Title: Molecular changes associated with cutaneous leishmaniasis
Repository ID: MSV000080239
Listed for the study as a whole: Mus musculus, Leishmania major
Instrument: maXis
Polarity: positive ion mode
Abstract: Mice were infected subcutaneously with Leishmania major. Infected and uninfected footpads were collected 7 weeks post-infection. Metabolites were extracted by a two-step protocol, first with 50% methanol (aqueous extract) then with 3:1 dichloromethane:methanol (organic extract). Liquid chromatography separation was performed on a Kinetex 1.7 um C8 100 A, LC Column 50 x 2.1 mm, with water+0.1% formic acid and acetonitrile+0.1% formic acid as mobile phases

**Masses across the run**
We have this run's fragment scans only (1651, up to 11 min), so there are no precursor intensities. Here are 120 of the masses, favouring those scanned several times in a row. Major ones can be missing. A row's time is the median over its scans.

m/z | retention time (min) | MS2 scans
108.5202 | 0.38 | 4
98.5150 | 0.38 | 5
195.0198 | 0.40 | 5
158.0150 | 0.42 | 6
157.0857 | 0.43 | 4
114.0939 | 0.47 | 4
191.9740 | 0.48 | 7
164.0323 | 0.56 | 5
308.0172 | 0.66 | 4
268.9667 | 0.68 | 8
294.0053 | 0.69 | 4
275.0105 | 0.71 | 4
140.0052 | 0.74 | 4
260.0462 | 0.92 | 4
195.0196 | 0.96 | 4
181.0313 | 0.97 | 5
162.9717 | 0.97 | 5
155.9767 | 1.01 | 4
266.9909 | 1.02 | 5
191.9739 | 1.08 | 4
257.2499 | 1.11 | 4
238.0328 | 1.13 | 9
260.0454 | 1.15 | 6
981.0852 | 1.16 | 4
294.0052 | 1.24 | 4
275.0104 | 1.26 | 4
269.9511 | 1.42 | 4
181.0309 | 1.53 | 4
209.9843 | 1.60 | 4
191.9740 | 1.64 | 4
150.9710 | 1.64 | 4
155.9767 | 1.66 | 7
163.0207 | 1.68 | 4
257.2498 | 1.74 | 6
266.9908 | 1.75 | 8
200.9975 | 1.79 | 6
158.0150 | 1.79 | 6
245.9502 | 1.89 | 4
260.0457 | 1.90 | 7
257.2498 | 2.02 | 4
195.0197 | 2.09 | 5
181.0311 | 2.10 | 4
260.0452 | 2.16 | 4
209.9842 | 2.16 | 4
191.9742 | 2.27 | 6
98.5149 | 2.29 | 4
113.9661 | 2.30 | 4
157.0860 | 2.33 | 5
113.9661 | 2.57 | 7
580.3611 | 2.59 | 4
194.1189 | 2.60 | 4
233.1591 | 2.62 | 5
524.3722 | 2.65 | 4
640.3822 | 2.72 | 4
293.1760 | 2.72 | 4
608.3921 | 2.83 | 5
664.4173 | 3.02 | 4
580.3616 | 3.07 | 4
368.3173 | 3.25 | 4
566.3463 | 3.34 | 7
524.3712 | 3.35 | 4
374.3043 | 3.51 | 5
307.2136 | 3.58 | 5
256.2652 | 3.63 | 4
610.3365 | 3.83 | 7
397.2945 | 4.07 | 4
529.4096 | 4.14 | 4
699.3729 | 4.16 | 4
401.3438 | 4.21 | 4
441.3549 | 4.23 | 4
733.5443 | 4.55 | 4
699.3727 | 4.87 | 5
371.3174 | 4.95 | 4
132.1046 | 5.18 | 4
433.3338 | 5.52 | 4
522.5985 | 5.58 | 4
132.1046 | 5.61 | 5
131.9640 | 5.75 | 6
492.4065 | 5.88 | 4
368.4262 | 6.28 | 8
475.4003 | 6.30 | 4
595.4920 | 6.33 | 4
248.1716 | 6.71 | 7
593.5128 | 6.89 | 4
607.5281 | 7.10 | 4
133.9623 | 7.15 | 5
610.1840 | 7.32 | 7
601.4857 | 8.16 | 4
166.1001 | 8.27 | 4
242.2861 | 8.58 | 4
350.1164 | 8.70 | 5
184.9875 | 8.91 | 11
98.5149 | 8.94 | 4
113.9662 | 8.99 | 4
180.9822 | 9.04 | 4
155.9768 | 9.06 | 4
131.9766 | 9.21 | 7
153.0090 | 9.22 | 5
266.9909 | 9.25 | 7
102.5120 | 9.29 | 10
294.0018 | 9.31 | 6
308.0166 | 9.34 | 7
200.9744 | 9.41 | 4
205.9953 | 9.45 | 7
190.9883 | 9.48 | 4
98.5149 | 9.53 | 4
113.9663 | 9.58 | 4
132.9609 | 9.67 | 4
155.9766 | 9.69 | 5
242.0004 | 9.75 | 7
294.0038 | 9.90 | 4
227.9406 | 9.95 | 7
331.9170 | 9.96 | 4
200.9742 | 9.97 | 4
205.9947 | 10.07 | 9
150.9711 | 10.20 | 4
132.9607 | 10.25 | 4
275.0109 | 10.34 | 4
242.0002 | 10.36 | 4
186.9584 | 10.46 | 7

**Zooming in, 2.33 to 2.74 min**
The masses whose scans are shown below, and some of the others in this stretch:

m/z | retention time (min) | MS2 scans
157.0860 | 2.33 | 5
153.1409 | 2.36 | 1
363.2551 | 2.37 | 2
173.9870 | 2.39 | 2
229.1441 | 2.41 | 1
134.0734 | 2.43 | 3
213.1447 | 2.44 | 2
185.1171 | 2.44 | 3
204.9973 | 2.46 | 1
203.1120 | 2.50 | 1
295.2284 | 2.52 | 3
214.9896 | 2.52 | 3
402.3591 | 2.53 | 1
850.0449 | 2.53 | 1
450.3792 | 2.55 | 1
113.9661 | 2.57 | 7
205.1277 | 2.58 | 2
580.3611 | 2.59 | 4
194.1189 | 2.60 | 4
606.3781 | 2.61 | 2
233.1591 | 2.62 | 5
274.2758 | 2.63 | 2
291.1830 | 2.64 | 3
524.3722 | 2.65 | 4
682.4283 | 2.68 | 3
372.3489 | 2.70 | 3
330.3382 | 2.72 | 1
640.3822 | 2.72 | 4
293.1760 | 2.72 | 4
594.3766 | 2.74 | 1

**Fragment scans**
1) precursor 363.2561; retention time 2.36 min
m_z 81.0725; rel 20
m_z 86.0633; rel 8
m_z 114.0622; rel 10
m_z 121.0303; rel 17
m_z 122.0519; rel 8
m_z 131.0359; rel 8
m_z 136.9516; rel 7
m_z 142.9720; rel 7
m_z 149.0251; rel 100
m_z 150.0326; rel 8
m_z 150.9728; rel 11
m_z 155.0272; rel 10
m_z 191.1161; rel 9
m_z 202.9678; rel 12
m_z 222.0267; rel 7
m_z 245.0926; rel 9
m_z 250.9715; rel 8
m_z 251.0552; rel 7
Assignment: The ion is C22H35O4+. A better scan would help confirm this.

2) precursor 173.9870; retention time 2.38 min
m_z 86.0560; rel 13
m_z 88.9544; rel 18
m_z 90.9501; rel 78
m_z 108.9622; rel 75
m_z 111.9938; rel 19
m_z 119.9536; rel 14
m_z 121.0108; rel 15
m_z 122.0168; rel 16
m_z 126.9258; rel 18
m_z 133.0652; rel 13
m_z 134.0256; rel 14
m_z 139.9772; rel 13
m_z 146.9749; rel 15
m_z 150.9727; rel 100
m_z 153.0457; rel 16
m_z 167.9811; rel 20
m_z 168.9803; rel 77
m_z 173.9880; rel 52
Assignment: Reads as inorganic or metal-containing ion. A better scan would help confirm this.

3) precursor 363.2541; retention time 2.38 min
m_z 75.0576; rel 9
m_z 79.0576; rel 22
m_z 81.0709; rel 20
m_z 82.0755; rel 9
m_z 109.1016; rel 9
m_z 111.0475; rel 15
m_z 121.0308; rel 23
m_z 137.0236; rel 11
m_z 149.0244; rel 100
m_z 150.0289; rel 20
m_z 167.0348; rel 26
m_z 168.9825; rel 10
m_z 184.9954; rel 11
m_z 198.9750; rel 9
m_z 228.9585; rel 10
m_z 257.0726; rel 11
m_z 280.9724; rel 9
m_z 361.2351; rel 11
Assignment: Assigned ions: 167.0348 C8H7O4+, 149.0244 C8H5O3+, 81.0709 C6H9+. Likely formula C22H34O4 ([M+H]+, ion C22H35O4+). Class: Benzene and substituted derivatives.
Structure candidates for C22H34O4 [M+H]+, most likely first: Diheptyl phthalate, CCCCCCCOC(=O)c1ccccc1C(=O)OCCCCCCC, p=0.06 | Diisoheptyl phthalate, CC(C)CCCCOC(=O)c1ccccc1C(=O)OCCCCC(C)C, p=0.05 | none of these, p=0.89

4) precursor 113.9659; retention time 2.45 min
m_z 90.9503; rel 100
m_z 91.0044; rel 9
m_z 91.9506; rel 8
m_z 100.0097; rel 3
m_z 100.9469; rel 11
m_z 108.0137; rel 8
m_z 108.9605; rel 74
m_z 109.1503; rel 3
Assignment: Probably not a sample metabolite as such: iron adduct ion, FeC2H4NO+.

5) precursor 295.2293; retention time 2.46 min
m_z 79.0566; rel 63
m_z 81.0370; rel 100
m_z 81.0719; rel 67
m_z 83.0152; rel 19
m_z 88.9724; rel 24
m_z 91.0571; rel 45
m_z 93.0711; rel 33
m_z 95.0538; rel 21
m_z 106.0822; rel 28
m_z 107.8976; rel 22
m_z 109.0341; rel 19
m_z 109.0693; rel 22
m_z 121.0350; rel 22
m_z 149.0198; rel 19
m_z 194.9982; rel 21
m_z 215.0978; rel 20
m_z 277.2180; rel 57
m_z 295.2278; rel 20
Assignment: Neutral losses: H2O to 277.2180. Best ion formula, uncertain: C18H31O3+. A better scan would help confirm this. Some main peaks are unassigned, so the spectrum may be mixed.

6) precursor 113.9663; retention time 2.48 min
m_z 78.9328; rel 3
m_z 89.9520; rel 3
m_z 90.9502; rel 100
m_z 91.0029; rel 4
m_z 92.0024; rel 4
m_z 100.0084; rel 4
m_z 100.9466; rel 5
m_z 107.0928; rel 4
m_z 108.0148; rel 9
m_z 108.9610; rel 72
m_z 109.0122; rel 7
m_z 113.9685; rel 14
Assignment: Probably not a sample metabolite as such: iron adduct ion, FeC2H4NO+.

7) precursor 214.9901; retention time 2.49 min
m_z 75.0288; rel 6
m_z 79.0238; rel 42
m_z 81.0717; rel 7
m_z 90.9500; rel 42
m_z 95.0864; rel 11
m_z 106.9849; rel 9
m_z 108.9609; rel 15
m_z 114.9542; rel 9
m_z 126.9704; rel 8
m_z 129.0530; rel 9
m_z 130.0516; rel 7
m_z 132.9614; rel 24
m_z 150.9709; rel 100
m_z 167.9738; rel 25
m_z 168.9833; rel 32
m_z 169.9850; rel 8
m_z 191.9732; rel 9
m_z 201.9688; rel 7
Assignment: Neutral losses: CH2O2 to 168.9833.

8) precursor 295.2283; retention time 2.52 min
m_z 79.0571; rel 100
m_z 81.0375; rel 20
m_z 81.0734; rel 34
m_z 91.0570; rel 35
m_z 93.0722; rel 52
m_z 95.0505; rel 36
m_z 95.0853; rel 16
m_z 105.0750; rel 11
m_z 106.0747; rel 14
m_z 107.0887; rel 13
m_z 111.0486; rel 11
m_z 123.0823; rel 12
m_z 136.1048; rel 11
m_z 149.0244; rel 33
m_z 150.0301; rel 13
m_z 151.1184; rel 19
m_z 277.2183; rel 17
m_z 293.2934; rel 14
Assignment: Neutral losses: H2O to 277.2183. Assigned ions: 277.2183 C18H29O2+, 123.0823 C8H11O+, 95.0853 C7H11+, 95.0505 C6H7O+. Best ion formula, uncertain: C18H31O3+. Some main peaks are unassigned, so the spectrum may be mixed.

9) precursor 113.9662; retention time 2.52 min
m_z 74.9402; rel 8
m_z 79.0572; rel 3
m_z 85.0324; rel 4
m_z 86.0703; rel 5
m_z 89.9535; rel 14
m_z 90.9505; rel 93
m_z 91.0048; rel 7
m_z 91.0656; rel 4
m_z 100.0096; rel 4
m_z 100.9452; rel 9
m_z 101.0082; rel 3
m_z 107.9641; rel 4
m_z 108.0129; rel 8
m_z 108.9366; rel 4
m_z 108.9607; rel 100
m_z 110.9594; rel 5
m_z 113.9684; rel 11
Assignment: Probably not a sample metabolite as such: iron adduct ion, FeC2H4NO+.

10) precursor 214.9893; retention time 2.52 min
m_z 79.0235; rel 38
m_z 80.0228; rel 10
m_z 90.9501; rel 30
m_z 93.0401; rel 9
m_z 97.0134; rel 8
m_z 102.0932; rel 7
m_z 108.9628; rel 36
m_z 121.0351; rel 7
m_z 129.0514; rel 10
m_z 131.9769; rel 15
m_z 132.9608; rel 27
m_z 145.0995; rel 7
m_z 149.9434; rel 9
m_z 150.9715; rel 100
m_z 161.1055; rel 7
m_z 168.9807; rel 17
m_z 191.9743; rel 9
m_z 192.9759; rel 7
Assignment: No annotation.

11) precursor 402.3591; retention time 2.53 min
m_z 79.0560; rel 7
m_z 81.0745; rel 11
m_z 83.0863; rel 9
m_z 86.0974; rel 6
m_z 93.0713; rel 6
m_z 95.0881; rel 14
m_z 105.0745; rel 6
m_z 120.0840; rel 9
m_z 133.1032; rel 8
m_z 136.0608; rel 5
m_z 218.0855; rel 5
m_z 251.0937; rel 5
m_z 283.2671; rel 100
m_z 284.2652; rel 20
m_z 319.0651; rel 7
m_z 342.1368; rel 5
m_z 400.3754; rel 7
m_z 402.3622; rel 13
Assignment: Unassigned.

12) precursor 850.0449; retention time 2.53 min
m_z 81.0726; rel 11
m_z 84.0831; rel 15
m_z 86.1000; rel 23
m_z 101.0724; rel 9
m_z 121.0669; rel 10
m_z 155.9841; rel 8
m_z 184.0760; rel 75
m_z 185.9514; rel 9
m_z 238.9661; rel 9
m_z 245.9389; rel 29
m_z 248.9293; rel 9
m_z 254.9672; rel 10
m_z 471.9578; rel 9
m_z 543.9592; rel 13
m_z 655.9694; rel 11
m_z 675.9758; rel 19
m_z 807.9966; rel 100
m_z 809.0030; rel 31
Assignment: Neutral losses: C3H6 to 807.9966.

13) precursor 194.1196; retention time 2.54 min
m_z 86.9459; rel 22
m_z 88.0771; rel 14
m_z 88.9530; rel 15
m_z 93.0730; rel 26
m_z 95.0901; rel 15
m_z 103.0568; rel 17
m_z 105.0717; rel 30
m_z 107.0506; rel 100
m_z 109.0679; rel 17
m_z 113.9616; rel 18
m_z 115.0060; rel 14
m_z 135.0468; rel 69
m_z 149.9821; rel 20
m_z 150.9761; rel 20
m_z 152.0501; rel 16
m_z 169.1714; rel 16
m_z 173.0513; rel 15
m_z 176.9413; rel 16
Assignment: Neutral losses: C3H9N to 135.0468, C3H9NO2 to 103.0568. Best ion formula, uncertain: C11H16NO2+. A better scan would help confirm this. Some main peaks are unassigned, so the spectrum may be mixed.

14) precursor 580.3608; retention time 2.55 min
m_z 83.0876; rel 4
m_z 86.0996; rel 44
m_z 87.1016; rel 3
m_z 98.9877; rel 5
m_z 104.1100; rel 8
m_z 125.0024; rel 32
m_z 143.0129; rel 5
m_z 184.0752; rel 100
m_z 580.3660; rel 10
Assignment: Likely formula C28H54NO9P ([M+H]+, ion C28H55NO9P+). Class: Glycerophospholipids.

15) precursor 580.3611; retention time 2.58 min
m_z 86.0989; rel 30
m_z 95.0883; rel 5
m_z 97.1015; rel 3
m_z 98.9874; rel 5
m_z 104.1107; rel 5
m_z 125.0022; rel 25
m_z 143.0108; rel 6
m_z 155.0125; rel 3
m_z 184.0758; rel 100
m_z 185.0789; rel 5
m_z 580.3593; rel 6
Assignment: Likely formula C28H54NO9P ([M+H]+, ion C28H55NO9P+). Class: Glycerophospholipids.

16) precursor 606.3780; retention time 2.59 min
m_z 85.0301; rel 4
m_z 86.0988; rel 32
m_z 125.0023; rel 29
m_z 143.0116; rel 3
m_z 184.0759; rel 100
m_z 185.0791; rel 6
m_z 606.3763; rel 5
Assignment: A weak lead: PC 22:2;O, C30H56NO9P, [M+H]+.

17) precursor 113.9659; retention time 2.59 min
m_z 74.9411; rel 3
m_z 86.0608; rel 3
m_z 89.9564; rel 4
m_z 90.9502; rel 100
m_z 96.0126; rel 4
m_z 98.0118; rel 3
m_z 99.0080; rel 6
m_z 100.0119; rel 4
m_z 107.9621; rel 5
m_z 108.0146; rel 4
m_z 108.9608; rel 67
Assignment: Probably not a sample metabolite as such: iron adduct ion, FeC2H4NO+.

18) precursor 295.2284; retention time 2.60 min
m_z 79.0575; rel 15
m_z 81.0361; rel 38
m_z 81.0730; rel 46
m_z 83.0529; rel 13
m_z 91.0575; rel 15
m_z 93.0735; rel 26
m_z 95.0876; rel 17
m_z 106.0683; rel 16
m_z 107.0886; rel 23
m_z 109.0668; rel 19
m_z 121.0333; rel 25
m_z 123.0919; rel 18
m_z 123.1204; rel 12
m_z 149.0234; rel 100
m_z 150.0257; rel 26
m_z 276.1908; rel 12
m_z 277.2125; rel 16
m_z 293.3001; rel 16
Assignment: Best ion formula, uncertain: C18H31O3+. Some main peaks are unassigned, so the spectrum may be mixed.

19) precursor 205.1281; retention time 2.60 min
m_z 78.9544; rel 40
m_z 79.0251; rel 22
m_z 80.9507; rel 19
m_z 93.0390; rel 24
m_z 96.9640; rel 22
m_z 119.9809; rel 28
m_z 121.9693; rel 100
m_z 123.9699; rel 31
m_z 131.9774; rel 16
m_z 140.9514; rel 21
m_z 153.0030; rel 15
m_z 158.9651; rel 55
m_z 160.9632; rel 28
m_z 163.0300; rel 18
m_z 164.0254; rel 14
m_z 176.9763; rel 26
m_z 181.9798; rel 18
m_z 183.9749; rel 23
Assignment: Unassigned.

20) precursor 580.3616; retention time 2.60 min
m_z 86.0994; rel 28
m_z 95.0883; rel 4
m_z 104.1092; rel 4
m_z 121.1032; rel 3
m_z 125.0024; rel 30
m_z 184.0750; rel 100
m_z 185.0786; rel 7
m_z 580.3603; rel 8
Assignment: Likely formula C28H54NO9P ([M+H]+, ion C28H55NO9P+).

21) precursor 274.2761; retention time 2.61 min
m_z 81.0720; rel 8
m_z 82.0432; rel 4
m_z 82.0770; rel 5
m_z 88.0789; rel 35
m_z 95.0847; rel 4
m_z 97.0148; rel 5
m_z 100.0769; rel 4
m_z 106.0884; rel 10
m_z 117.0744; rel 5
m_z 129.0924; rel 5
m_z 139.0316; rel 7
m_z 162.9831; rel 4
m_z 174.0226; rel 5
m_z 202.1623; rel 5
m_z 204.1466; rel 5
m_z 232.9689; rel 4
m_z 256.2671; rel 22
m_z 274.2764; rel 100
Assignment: Neutral losses: H2O to 256.2671. Best ion formula, uncertain: C16H36NO2+. A better scan would help confirm this.

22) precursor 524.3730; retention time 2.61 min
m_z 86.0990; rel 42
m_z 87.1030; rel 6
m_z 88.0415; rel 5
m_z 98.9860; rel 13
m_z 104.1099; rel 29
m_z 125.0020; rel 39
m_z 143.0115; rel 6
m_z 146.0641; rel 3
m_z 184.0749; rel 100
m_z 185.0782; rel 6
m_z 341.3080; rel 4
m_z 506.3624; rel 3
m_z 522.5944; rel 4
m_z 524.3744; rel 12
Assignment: Assigned ions: 341.3080 C21H41O3+, 98.9860 H4O4P+. The ion is C26H55NO7P+. Class: Glycerophospholipids.

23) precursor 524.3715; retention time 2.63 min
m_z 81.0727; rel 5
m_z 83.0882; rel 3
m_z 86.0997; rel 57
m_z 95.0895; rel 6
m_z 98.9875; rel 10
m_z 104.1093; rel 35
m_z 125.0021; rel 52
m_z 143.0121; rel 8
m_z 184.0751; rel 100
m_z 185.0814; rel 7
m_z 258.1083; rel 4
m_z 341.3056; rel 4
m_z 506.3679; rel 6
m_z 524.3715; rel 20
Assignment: The precursor loses C5H14NO4P (phosphocholine) to 341.3056. Lipid LPC 18:0 (C26H54NO7P, [M+H]+), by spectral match. Alternative with the same formula: LPC 18:0 or its isomer PC O-18:0.

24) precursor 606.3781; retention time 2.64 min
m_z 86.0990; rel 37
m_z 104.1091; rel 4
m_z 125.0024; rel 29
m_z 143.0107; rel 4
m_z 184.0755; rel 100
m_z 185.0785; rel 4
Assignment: A weak lead: PC 22:2;O, C30H56NO9P, [M+H]+.

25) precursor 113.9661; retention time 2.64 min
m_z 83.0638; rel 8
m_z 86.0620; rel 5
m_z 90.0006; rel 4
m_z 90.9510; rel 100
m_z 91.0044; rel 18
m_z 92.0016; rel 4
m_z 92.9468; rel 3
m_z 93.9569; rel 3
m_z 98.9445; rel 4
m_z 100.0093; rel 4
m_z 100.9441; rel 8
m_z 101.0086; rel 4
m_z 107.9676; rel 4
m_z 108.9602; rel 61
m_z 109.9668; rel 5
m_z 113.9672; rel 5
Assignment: Reads as inorganic or metal-containing ion. A better scan would help confirm this.

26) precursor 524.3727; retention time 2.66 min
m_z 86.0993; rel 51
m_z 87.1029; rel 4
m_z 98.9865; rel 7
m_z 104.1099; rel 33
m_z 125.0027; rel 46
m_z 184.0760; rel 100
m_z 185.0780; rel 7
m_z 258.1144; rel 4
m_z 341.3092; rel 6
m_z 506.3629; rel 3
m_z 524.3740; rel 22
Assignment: Losses: H2O (water) to 506.3629. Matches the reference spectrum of LPC 18:0: C26H54NO7P, ion [M+H]+. Could also be LPC 18:0 or its isomer PC O-18:0.

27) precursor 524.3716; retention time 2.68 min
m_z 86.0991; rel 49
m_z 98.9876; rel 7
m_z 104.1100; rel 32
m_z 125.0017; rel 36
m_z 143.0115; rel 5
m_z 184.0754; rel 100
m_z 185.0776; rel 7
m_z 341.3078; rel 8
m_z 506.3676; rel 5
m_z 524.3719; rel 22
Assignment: Neutral losses: C5H14NO4P (phosphocholine) to 341.3078. C26H54NO7P, seen as [M+H]+: LPC 18:0.

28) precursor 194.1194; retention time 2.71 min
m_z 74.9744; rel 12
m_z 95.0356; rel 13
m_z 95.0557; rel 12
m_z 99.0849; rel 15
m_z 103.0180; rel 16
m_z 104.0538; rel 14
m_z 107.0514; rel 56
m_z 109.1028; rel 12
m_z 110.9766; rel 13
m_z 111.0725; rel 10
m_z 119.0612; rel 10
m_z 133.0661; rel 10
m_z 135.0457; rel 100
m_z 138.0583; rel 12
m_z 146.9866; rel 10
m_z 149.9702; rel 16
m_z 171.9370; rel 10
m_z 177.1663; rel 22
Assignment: Neutral losses: C4H8 to 138.0583, C3H9N to 135.0457. Best ion formula, uncertain: C11H16NO2+. A better scan would help confirm this. Some main peaks are unassigned, so the spectrum may be mixed.

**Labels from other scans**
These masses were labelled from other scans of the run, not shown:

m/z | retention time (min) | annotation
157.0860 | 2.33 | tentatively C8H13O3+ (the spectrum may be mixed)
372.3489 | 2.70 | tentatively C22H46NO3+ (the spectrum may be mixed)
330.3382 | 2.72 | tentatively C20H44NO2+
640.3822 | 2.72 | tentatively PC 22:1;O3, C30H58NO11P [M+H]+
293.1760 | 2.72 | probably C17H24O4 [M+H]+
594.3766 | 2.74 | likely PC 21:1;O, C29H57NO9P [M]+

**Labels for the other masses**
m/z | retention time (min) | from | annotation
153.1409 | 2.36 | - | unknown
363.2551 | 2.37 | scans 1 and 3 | probably C22H34O4 [M+H]+
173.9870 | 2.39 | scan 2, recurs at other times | probably an inorganic or metal-containing ion (perhaps background, or a peak's tail)
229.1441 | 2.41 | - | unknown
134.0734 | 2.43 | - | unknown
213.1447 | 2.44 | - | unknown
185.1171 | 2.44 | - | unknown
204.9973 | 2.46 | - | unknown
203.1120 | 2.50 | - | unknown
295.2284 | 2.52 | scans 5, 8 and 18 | tentatively C18H31O3+ (the spectrum may be mixed)
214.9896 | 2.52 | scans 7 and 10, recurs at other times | unknown (perhaps background, or a peak's tail)
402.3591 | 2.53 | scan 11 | unknown
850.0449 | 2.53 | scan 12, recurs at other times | unknown (perhaps background, or a peak's tail)
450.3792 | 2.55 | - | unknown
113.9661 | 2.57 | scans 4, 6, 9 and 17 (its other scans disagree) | probably an iron adduct ion
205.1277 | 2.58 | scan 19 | unknown
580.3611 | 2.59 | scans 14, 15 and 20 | probably C28H54NO9P [M+H]+
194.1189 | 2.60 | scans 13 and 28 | tentatively C11H16NO2+ (the spectrum may be mixed)
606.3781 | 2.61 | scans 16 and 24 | tentatively PC 22:2;O, C30H56NO9P [M+H]+
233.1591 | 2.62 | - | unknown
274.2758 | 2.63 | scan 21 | tentatively C16H36NO2+
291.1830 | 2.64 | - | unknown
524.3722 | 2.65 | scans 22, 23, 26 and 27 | putatively LPC 18:0 or an isomer, C26H54NO7P [M+H]+
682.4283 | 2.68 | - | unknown